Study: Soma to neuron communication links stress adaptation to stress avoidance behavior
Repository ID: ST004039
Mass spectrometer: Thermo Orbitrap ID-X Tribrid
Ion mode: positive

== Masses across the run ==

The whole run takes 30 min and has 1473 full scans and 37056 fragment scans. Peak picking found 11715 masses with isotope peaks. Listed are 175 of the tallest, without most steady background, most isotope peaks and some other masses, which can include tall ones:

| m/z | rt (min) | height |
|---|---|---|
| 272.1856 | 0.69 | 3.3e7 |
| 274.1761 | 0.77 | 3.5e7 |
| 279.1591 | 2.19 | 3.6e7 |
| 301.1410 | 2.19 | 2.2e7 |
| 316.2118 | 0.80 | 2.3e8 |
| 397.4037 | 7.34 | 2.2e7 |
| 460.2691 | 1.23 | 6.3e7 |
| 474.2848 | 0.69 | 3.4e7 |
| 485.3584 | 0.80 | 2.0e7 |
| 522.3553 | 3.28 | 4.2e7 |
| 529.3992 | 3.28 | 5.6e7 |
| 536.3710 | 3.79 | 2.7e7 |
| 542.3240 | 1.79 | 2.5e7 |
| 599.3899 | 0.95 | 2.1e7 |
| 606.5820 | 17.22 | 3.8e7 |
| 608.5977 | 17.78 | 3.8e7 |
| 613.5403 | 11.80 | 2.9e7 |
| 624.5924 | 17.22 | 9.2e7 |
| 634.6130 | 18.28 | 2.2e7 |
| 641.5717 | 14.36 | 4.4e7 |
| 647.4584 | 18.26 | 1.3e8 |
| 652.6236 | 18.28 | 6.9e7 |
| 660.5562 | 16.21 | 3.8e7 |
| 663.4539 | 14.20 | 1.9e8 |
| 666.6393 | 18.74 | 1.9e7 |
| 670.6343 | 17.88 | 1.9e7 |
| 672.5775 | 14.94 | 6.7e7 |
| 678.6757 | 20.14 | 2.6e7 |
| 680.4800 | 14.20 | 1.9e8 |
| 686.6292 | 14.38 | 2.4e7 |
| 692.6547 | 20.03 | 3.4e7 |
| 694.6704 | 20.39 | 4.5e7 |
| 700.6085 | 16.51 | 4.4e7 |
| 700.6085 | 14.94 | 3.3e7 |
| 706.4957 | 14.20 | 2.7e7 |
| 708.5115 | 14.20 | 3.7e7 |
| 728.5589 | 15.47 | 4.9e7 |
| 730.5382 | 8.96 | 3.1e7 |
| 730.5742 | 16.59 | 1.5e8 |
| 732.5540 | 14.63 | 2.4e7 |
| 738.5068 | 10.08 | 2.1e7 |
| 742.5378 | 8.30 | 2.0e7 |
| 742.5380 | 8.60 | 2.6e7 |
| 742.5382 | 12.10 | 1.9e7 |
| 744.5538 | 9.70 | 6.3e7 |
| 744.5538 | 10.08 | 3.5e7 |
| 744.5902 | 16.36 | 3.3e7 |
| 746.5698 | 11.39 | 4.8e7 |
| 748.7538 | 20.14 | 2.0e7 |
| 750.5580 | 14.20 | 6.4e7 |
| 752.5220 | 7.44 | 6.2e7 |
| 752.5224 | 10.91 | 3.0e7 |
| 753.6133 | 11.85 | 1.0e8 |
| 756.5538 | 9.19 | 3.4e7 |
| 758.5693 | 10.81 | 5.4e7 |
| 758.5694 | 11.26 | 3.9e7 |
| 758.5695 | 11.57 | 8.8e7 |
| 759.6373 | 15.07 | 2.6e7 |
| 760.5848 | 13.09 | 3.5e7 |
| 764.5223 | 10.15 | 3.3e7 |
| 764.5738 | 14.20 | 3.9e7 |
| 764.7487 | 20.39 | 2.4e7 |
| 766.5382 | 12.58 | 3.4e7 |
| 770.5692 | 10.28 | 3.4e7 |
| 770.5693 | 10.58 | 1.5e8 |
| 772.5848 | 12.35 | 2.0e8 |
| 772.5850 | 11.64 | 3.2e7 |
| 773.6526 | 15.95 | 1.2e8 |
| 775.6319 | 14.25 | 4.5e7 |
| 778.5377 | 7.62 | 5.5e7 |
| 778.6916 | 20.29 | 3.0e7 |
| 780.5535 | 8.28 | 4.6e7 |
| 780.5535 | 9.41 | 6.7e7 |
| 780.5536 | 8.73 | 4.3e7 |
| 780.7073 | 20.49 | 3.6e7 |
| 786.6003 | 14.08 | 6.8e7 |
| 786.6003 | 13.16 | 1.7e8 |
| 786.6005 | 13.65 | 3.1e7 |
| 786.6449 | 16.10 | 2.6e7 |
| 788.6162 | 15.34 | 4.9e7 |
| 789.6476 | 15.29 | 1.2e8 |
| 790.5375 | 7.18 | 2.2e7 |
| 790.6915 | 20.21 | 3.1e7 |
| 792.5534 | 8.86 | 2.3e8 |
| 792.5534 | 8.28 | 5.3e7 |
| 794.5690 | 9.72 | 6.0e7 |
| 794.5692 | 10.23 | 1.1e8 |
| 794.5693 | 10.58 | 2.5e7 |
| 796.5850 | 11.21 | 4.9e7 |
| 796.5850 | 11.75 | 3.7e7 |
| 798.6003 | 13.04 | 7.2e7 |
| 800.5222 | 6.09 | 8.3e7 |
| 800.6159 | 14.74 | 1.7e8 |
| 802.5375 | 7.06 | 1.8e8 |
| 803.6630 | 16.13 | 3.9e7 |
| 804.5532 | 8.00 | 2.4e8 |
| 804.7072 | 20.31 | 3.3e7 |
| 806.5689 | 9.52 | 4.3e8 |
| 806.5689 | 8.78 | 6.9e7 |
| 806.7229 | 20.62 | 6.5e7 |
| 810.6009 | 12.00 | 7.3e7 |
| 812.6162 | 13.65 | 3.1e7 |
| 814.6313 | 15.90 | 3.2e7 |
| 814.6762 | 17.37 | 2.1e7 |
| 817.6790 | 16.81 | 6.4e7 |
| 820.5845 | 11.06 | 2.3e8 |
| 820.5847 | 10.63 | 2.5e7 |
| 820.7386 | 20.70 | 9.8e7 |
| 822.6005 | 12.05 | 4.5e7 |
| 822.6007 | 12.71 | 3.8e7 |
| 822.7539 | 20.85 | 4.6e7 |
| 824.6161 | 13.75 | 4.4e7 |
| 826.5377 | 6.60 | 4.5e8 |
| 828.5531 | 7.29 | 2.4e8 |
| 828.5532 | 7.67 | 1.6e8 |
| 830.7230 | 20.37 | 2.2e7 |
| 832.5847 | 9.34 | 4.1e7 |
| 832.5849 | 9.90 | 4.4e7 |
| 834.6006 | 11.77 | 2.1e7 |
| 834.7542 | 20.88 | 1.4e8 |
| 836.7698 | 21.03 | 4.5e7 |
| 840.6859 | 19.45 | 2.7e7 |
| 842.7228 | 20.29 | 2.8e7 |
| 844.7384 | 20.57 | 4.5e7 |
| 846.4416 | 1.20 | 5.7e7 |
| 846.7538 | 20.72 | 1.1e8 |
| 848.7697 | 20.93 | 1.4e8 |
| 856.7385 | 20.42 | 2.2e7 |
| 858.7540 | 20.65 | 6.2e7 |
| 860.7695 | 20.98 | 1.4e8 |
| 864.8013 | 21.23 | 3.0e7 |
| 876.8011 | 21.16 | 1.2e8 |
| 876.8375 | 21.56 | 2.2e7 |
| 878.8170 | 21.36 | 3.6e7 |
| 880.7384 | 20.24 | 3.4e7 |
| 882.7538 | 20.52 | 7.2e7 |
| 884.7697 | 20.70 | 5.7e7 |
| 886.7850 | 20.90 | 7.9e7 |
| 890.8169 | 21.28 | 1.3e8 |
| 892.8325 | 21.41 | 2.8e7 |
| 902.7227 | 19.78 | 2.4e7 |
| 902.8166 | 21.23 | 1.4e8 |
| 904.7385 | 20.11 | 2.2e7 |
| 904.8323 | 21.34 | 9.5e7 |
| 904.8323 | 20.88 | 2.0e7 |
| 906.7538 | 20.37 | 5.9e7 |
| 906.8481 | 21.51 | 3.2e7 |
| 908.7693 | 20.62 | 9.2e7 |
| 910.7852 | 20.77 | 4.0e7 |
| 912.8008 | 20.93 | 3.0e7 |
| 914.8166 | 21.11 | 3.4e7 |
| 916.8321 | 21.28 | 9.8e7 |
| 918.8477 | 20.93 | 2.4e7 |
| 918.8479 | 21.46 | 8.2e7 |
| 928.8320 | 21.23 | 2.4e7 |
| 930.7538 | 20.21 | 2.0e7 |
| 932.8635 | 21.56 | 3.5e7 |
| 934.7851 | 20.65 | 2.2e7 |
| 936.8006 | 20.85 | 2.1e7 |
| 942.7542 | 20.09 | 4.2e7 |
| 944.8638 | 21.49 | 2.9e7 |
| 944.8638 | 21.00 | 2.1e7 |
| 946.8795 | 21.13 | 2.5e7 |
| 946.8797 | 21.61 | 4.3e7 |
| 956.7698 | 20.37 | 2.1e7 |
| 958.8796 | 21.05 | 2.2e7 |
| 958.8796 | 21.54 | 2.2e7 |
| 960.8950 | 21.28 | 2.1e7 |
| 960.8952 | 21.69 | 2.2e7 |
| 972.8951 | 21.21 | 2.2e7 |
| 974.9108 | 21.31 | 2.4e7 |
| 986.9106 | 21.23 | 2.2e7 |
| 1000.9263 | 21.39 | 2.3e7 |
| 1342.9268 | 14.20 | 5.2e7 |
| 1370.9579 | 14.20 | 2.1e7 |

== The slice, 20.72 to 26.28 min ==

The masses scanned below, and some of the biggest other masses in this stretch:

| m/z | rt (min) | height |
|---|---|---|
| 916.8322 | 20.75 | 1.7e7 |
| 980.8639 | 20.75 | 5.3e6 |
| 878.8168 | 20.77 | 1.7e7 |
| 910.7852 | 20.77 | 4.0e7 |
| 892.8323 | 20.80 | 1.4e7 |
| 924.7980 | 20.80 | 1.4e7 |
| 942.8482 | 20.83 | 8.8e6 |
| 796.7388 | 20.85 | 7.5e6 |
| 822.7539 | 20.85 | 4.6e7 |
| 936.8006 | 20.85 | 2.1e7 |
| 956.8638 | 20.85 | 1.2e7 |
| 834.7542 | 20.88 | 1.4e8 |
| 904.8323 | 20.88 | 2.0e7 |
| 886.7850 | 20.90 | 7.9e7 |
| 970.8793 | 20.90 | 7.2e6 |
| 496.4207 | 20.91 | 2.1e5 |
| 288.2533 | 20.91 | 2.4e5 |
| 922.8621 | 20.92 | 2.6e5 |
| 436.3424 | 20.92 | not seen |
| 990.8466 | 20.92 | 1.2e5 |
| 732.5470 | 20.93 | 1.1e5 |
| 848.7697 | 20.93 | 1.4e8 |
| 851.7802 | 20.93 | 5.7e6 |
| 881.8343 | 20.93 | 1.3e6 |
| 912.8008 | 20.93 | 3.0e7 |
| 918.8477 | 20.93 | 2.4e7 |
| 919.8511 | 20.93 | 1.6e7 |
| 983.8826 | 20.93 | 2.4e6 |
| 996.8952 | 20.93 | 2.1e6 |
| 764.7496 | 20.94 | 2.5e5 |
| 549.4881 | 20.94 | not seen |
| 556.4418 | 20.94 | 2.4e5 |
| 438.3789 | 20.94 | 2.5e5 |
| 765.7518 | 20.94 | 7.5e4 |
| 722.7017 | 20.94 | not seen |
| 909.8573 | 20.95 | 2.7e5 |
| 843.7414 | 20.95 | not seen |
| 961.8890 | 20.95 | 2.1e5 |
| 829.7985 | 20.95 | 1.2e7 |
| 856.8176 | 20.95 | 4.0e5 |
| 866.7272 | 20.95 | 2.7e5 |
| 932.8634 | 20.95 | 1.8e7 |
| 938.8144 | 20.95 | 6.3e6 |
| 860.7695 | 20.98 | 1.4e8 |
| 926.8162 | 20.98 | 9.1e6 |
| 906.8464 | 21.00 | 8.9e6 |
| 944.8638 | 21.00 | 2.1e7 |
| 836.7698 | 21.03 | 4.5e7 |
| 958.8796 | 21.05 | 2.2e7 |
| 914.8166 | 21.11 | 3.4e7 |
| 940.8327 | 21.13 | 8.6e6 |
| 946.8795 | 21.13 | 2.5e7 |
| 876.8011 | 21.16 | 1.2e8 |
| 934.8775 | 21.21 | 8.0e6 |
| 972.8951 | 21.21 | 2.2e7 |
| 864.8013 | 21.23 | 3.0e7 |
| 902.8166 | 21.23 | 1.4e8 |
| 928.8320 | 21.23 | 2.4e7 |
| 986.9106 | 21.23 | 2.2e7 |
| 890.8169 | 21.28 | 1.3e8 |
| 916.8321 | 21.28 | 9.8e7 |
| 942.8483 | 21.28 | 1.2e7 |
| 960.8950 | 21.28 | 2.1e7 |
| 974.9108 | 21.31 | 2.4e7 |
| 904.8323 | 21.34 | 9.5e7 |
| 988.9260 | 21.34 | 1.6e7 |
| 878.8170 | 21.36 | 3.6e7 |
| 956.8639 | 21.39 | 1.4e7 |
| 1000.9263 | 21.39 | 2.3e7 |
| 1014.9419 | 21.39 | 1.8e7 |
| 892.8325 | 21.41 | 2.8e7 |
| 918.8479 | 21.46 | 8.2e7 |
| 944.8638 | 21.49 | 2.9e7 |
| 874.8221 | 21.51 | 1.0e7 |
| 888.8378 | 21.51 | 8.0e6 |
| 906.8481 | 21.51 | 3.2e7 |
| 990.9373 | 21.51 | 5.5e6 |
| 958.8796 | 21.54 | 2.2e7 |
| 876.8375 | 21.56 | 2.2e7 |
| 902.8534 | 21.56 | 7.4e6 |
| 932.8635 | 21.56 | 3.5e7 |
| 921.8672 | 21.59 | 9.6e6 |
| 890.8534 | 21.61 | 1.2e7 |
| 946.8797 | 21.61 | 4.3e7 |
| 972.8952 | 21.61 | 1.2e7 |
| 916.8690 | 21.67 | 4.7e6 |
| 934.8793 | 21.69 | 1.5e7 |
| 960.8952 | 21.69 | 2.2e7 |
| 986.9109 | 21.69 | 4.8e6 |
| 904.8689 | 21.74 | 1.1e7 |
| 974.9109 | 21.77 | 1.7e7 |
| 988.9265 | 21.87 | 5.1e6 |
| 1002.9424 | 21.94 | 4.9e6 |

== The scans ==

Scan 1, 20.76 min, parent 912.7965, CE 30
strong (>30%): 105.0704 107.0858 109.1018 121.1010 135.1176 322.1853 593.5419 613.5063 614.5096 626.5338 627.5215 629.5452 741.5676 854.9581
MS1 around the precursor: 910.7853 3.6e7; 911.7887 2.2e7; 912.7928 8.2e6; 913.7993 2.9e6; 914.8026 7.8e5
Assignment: Best ion formula, uncertain: C56H107NNaO6+. This ion alone may not settle the call. (p = 0.70).
Peak assignments:
m/z 629.5452 C39H74NaO4+
m/z 614.5096 C37H69NNaO4+
m/z 135.1176 C10H15+
m/z 121.1010 C9H13+
m/z 109.1018 C8H13+
m/z 107.0858 C8H11+
m/z 105.0704 C8H9+

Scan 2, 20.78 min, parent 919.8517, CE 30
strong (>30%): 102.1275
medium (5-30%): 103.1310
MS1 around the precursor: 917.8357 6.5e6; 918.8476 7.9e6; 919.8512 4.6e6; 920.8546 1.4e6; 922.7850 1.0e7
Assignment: The ion is C58H112NO6+. The selected precursor is its M+1 isotope peak. (p = 0.90)

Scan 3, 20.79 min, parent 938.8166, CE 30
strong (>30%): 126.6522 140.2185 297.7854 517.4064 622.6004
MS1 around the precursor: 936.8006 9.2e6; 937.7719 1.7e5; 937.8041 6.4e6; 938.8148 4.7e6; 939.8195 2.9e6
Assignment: Best ion formula, uncertain: C60H108NO6+. This scan alone may not settle the call. Some main peaks are unassigned, so the spectrum may be mixed.

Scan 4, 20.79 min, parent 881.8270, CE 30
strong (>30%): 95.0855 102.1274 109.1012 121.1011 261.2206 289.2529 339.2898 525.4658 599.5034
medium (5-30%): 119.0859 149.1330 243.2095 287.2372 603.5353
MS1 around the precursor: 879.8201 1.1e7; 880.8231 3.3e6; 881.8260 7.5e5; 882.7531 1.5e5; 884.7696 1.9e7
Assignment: Best ion formula, uncertain: C54H109N2O6+. This ion alone may not settle the call. (p = 0.88).
Peak assignments:
m/z 339.2898 C21H39O3+
m/z 289.2529 C20H33O+
m/z 287.2372 C20H31O+
m/z 261.2206 C18H29O+
m/z 243.2095 C18H27+
m/z 149.1330 C11H17+
m/z 121.1011 C9H13+
m/z 119.0859 C9H11+
m/z 109.1012 C8H13+
m/z 102.1274 C6H16N+
m/z 95.0855 C7H11+

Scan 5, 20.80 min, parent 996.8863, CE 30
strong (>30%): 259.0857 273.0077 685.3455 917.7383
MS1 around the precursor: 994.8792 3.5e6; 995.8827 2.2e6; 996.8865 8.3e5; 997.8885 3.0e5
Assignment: Best ion formula, uncertain: C64H116NO6+. The selected precursor is its M+2 isotope peak.

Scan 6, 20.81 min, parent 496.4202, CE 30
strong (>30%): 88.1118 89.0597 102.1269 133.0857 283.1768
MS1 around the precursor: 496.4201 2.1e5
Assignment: Best ion formula, uncertain: C26H58NO7+. This scan alone may not settle the call. (p = 0.90)

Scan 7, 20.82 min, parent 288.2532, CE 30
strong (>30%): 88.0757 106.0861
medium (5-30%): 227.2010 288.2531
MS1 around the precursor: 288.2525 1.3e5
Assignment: Lauryl diethanolamide, CCCCCCCCCCCC(=O)N(CCO)CCO or a close isomer (C16H33NO3, [M+H]+). (p = 0.99). Class: Fatty Acyls.
Peak assignments:
m/z 288.2531 C16H34NO3+ (precursor)
m/z 227.2010 C14H27O2+ (loss of C2H7NO)
m/z 106.0861 C4H12NO2+ (loss of C12H22O)
m/z 88.0757 C4H10NO+
Ranked candidates for C16H33NO3 [M+H]+:
Lauryl diethanolamide, CCCCCCCCCCCC(=O)N(CCO)CCO (16%)
something else (84%)

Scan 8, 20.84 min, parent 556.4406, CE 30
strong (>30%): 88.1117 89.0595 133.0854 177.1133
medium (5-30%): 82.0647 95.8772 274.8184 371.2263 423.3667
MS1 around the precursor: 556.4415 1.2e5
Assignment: The ion is C28H62NO9+. (p = 1.00). Class: Organooxygen compounds.
Peak assignments:
m/z 371.2263 C16H35O9+ (loss of C12H27N)
m/z 133.0854 C6H13O3+
m/z 89.0595 C4H9O2+

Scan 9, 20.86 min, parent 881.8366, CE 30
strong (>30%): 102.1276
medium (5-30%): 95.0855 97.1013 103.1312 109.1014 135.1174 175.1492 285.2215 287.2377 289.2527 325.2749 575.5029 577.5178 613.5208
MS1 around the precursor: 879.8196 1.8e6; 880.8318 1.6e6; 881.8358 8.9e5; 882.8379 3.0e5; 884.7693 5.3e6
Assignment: Best ion formula, uncertain: C55H110NO6+. The selected precursor is its M+1 isotope peak. (p = 0.84)

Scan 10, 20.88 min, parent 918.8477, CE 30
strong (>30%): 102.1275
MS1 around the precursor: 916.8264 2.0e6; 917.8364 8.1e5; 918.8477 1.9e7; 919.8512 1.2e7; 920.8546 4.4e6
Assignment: Best ion formula, uncertain: C58H112NO6+. (p = 0.71)

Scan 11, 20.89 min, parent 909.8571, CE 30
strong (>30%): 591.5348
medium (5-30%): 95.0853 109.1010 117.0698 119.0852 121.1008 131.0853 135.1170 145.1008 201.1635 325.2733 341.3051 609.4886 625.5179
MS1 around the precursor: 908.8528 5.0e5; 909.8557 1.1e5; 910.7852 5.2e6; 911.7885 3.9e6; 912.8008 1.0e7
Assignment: Best ion formula, uncertain: C56H113N2O6+. This ion alone may not settle the call. (p = 0.73).
Peak assignments:
m/z 341.3051 C21H41O3+
m/z 325.2733 C20H37O3+
m/z 201.1635 C15H21+
m/z 145.1008 C11H13+
m/z 135.1170 C10H15+
m/z 131.0853 C10H11+
m/z 121.1008 C9H13+
m/z 119.0852 C9H11+
m/z 117.0698 C9H9+
m/z 109.1010 C8H13+
m/z 95.0853 C7H11+

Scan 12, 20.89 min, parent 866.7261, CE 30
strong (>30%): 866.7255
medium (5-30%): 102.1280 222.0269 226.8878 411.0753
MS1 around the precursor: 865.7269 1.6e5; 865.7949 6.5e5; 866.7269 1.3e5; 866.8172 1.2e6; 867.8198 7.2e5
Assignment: Best ion formula, uncertain: C54H98NaO6+. The selected precursor is its M+1 isotope peak. The spectrum may be mixed.

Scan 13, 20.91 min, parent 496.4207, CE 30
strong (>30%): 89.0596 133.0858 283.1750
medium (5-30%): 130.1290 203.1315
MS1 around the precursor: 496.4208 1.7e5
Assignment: Best ion formula, uncertain: C26H58NO7+. (p = 0.70).
Peak assignments:
m/z 283.1750 C12H27O7+
Ranked candidates for C26H54O7 [M+NH4]+:
3,6,9,12,15,18-Hexaoxadotriacontan-1-ol, CCCCCCCCCCCCCCOCCOCCOCCOCCOCCOCCO (26%)
something else (74%)

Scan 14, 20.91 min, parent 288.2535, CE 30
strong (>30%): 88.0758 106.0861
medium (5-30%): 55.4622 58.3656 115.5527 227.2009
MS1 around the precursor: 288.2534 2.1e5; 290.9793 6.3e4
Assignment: The ion is C16H34NO3+. (p = 1.00). Class: Fatty Acyls. Possibly formed in the source.
Peak assignments:
m/z 227.2009 C14H27O2+ (loss of C2H7NO)
m/z 106.0861 C4H12NO2+ (loss of C12H22O)
m/z 88.0758 C4H10NO+

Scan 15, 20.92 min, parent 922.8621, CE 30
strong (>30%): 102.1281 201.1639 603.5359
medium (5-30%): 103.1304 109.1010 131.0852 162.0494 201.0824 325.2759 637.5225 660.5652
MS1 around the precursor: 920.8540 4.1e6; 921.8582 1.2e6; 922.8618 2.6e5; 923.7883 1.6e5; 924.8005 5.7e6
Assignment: Best ion formula, uncertain: C58H114NO6+. The selected precursor is its M+2 isotope peak. (p = 0.73)

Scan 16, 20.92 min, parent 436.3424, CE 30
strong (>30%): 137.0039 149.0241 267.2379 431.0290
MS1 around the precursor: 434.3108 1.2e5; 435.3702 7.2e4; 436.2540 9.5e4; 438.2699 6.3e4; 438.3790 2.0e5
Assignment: The ion is C26H46NO4+. This scan alone may not settle the call.

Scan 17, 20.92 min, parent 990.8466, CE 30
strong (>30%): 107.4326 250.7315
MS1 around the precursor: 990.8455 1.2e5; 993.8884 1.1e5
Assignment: Best ion formula, uncertain: C62H113NNaO6+. This ion alone may not settle the call. Some main peaks are unassigned, so the spectrum may be mixed.

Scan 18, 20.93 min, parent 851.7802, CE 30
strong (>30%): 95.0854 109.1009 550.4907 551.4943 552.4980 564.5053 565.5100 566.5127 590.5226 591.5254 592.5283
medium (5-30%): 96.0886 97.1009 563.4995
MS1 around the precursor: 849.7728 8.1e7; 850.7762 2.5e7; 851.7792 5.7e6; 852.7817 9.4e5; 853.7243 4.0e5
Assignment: The ion is C52H103N2O6+. This ion alone may not settle the call.

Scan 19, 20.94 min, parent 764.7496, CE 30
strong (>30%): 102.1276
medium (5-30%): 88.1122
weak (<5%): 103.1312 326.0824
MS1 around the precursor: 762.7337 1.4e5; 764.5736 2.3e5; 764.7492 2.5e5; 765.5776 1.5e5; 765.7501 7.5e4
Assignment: Best ion formula, uncertain: C49H98NO4+. This scan alone may not settle the call. (p = 0.69)

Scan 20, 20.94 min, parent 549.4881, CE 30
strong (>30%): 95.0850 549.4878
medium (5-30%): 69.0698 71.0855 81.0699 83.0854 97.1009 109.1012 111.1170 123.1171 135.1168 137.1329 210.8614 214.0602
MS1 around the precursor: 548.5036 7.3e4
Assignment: Likely formula C35H66O5 ([M+H-H2O]+, ion C35H65O4+). (p = 0.92). Class: Glycerolipids.
Peak assignments:
m/z 549.4878 C35H65O4+ (precursor)
m/z 137.1329 C10H17+
m/z 135.1168 C10H15+
m/z 123.1171 C9H15+
m/z 111.1170 C8H15+
m/z 109.1012 C8H13+
m/z 97.1009 C7H13+
m/z 95.0850 C7H11+
m/z 83.0854 C6H11+
m/z 81.0699 C6H9+
m/z 71.0855 C5H11+
m/z 69.0698 C5H9+

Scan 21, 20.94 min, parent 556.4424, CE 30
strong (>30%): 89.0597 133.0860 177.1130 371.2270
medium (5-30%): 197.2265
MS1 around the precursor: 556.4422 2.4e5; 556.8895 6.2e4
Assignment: [M+NH4]+ of C28H58O9; probably Octaethylene glycol monododecyl ether, CCCCCCCCCCCCOCCOCCOCCOCCOCCOCCOCCOCCO or a near isomer. (p = 0.75).
Peak assignments:
m/z 371.2270 C16H35O9+ (loss of C12H27N)
m/z 197.2265 C14H29+
m/z 133.0860 C6H13O3+
m/z 89.0597 C4H9O2+

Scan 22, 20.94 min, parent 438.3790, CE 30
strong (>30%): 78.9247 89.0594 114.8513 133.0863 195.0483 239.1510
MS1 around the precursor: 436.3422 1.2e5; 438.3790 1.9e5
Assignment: Likely formula C23H48O6 ([M+NH4]+, ion C23H52NO6+). (p = 0.89). Class: Organooxygen compounds.
Ranked candidates for C23H48O6 [M+NH4]+:
2-[2-[2-[2-(2-tridecoxyethoxy)ethoxy]ethoxy]ethoxy]ethanol, CCCCCCCCCCCCCOCCOCCOCCOCCOCCO (15%)
CCCCCCCCCCCC(C)OCCOCCOCCOCCOCCO (in silico) (5%)
something else (80%)

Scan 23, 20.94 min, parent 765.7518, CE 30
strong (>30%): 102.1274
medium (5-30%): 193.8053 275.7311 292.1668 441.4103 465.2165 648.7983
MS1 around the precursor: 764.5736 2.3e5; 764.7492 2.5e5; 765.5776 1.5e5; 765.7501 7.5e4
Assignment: Best ion formula, uncertain: C49H98NO4+. The selected precursor is its M+1 isotope peak. (p = 0.58) The spectrum may be mixed.

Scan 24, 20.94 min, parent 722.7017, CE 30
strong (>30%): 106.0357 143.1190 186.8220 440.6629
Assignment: Best ion formula, uncertain: C46H92NO4+. This scan alone may not settle the call. Some main peaks are unassigned, so the spectrum may be mixed.

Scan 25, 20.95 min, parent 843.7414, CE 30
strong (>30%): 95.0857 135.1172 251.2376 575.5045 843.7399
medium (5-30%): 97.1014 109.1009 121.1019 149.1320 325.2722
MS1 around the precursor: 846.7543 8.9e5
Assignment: The ion is C54H99O6+. (p = 0.90).
Peak assignments:
m/z 843.7399 C54H99O6+ (precursor)
m/z 149.1320 C11H17+
m/z 135.1172 C10H15+
m/z 121.1019 C9H13+
m/z 109.1009 C8H13+
m/z 97.1014 C7H13+
m/z 95.0857 C7H11+

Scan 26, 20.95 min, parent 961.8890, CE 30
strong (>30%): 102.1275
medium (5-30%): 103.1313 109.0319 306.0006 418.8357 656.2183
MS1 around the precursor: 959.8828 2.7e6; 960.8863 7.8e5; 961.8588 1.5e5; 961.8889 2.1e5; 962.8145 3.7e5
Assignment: Best ion formula, uncertain: C60H117N2O6+. This ion alone may not settle the call. (p = 0.89).
Peak assignments:
m/z 102.1275 C6H16N+

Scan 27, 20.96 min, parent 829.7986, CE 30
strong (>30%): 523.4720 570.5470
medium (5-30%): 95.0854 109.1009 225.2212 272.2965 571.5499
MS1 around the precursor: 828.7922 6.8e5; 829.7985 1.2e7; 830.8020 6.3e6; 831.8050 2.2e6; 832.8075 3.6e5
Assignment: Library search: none. No formula scored well. Fragments with one fitting formula: 109.1009 C8H13+, 95.0854 C7H11+.

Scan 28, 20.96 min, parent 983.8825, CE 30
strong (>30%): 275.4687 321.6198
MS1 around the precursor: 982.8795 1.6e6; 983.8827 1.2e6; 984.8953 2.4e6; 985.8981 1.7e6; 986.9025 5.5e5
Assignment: Best ion formula, uncertain: C63H116NO6+. The selected precursor is its M+1 isotope peak.

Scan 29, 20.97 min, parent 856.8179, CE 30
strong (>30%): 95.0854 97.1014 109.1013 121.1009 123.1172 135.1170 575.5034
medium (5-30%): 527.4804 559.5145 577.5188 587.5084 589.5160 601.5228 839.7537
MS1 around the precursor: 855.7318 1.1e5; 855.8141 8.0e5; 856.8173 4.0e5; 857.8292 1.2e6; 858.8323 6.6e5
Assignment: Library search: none. No formula scored well. Fragments with one fitting formula: 135.1170 C10H15+, 121.1009 C9H13+, 109.1013 C8H13+, 97.1014 C7H13+, 95.0854 C7H11+.

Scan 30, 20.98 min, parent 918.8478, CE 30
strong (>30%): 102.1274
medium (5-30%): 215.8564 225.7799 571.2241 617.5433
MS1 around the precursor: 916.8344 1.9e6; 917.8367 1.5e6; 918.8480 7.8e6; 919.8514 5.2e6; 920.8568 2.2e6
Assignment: The ion is C58H112NO6+. (p = 0.95) Class: Glycerolipids.

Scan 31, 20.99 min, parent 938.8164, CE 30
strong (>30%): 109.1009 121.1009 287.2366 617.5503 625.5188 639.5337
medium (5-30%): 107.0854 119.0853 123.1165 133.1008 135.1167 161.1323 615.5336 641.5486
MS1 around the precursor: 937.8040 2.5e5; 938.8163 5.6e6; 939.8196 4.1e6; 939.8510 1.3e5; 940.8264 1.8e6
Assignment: triacylglycerol; TG 57:6; C60H104O6; [M+NH4]+. Only the total of carbons and double bonds is known.
Peak assignments:
m/z 641.5486 C42H73O4+
m/z 639.5337 C42H71O4+
m/z 625.5188 C41H69O4+
m/z 617.5503 C40H73O4+
m/z 615.5336 C40H71O4+
m/z 287.2366 C20H31O+
m/z 161.1323 C12H17+
m/z 135.1167 C10H15+
m/z 133.1008 C10H13+
m/z 123.1165 C9H15+
m/z 121.1009 C9H13+
m/z 119.0853 C9H11+
m/z 109.1009 C8H13+
m/z 107.0854 C8H11+

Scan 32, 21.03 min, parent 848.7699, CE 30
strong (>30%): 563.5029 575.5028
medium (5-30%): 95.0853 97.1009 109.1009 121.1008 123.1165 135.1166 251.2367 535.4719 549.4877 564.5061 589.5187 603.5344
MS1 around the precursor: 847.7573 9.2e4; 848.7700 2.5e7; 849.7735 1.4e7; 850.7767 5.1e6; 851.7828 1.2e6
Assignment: [M+NH4]+ of TG 50:2, C53H98O6 (rule-based lipid annotation). Only the total of carbons and double bonds is known.
Peak assignments:
m/z 603.5344 C39H71O4+
m/z 589.5187 C38H69O4+
m/z 575.5028 C37H67O4+
m/z 563.5029 C36H67O4+
m/z 549.4877 C35H65O4+
m/z 535.4719 C34H63O4+
m/z 251.2367 C17H31O+
m/z 135.1166 C10H15+
m/z 123.1165 C9H15+
m/z 121.1008 C9H13+
m/z 109.1009 C8H13+
m/z 97.1009 C7H13+
m/z 95.0853 C7H11+

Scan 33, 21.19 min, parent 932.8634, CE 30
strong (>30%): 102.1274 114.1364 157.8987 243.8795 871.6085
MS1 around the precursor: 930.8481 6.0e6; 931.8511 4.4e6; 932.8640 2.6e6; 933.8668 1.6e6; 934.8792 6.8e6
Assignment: Best ion formula, uncertain: C59H114NO6+. Some main peaks are unassigned, so the spectrum may be mixed.

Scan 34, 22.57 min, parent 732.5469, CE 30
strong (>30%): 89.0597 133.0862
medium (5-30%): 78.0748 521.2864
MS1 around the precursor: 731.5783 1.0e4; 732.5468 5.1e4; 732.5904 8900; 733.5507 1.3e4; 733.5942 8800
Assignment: Likely formula C36H74O13 ([M+NH4]+, ion C36H78NO13+). (p = 0.72).
Peak assignments:
m/z 133.0862 C6H13O3+
m/z 89.0597 C4H9O2+
Ranked candidates for C36H74O13 [M+NH4]+:
CCCCCCCCCCCCOCCOCCOCCOCCOCCOCCOCCOCCOCCOCCOCCOCCO (26%)
CCCCCCOCCOCCOCCOCCOCCOCCOCCOCCOCCOCCOCCOCCOCCCCCC (4%)
CCCCCCCOCCOCCOCCOCCOCCOCCOCCOCCOCCOCCOCCOCCOCCCCC (3%)
something else (67%)

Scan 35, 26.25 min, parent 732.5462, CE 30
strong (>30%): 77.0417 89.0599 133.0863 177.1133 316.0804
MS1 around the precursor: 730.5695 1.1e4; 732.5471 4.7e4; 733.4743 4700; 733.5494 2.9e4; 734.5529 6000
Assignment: Likely formula C36H74O13 ([M+NH4]+, ion C36H78NO13+). (p = 0.75).
Peak assignments:
m/z 133.0863 C6H13O3+
m/z 89.0599 C4H9O2+
Ranked candidates for C36H74O13 [M+NH4]+:
CCCCCCCCCCCCOCCOCCOCCOCCOCCOCCOCCOCCOCCOCCOCCOCCO (45%)
CCCCCCCOCCOCCOCCOCCOCCOCCOCCOCCOCCOCCOCCOCCOCCCCC (9%)
something else (46%)

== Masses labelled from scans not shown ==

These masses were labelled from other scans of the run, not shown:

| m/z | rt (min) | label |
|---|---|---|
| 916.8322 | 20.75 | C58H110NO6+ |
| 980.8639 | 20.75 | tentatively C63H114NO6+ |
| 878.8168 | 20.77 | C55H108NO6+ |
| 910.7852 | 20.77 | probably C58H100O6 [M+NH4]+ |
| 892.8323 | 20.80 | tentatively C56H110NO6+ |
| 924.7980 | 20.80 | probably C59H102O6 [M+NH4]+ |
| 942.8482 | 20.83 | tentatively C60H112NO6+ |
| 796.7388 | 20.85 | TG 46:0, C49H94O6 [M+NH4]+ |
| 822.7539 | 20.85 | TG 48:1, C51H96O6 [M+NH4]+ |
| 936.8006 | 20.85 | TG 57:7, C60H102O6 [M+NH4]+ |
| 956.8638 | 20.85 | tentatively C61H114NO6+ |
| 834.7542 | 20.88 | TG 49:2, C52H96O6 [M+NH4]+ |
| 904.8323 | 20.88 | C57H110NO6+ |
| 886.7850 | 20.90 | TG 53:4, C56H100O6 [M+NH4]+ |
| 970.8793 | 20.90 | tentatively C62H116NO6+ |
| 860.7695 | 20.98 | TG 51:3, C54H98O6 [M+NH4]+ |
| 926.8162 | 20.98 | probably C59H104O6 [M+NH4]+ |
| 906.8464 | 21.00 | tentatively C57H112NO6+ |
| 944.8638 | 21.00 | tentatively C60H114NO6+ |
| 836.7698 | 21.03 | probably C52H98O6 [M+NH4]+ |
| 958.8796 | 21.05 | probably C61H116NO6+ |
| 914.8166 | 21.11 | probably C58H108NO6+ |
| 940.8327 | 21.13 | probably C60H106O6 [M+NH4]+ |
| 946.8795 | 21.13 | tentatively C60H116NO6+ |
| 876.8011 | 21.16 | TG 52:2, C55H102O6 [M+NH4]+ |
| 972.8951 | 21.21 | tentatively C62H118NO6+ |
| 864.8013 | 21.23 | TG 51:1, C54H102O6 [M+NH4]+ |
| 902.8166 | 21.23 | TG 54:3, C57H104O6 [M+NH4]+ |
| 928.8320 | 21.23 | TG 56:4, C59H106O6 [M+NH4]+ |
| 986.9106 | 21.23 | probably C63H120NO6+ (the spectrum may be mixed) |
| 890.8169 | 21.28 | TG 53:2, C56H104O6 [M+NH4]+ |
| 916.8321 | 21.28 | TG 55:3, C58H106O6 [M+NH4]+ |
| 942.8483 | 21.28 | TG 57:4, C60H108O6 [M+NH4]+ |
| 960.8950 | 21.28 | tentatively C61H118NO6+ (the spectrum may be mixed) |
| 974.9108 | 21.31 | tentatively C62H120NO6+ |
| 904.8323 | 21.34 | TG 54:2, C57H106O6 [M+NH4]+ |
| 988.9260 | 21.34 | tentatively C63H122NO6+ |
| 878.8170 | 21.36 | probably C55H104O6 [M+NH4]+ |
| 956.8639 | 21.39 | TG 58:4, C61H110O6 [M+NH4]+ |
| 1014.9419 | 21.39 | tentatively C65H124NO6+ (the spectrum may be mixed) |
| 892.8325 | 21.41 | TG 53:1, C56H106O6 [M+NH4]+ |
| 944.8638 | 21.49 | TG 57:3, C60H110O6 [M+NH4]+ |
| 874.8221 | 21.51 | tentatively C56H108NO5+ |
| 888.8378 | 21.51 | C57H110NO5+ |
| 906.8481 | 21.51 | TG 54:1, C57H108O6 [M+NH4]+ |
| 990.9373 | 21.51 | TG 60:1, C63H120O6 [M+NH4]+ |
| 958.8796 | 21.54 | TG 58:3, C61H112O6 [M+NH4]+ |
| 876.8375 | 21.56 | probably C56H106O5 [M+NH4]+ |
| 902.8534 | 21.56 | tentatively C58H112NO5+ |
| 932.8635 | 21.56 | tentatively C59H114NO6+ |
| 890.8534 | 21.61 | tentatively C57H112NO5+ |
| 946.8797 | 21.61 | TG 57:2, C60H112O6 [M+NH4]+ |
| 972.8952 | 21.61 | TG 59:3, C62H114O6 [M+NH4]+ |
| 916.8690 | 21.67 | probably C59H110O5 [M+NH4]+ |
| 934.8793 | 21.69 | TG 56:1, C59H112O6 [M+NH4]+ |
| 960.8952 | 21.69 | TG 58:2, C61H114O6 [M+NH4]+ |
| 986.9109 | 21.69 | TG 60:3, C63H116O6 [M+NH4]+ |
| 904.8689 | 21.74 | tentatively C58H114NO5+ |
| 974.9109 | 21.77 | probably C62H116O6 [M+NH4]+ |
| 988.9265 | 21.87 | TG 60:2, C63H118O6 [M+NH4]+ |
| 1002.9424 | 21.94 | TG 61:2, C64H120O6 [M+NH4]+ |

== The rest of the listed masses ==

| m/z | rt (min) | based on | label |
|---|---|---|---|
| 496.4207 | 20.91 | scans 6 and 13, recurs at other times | tentatively C26H58NO7+ (perhaps background, or a peak's tail) |
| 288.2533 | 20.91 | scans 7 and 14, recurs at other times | Lauryl diethanolamide or an isomer, C16H33NO3 [M+H]+, usually a lab contaminant (perhaps background, or a peak's tail) |
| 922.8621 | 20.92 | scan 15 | perhaps an isotope peak of C58H114NO6+ |
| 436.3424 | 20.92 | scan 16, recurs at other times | probably C26H46NO4+ (not in the survey scan, so doubtful) (perhaps background, or a peak's tail) |
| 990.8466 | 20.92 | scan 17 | tentatively C62H113NNaO6+ (the spectrum may be mixed) |
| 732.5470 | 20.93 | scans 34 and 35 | probably C36H74O13 [M+NH4]+ |
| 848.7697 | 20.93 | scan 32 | TG 50:2, C53H98O6 [M+NH4]+ |
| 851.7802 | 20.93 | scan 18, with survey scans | probably an isotope peak of 848.7697, and not the ion that its scan alone suggests |
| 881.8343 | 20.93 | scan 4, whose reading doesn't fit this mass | unassigned |
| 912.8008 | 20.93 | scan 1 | tentatively C56H107NNaO6+ |
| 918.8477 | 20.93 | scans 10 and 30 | tentatively C58H112NO6+ |
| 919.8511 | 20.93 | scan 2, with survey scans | probably an isotope peak of 918.8477 |
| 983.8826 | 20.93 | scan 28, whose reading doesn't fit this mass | unassigned |
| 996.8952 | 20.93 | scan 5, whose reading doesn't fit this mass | unassigned |
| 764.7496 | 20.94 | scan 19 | tentatively C49H98NO4+ |
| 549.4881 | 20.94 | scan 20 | probably C35H66O5 [M+H-H2O]+ (not in the survey scan, so doubtful) |
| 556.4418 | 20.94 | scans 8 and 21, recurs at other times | likely Octaethylene glycol monododecyl ether or an isomer, C28H58O9 [M+NH4]+, usually a lab contaminant (perhaps background, or a peak's tail) |
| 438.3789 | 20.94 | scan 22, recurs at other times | probably C23H48O6 [M+NH4]+ (perhaps background, or a peak's tail) |
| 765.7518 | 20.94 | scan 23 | perhaps an isotope peak of C49H98NO4+ |
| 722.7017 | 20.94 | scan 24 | tentatively C46H92NO4+ (the spectrum may be mixed) (not in the survey scan, so doubtful) |
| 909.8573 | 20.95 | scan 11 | tentatively C56H113N2O6+ |
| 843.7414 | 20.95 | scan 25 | C54H99O6+ (not in the survey scan, so doubtful) |
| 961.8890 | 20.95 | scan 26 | tentatively C60H117N2O6+ |
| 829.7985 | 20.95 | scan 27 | unassigned |
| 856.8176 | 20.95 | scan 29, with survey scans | probably an isotope peak of 855.8143 |
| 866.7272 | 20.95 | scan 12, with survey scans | probably an isotope peak of 865.7256 |
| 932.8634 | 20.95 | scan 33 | tentatively C59H114NO6+ (the spectrum may be mixed) |
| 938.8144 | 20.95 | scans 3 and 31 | TG 57:6, C60H104O6 [M+NH4]+ |
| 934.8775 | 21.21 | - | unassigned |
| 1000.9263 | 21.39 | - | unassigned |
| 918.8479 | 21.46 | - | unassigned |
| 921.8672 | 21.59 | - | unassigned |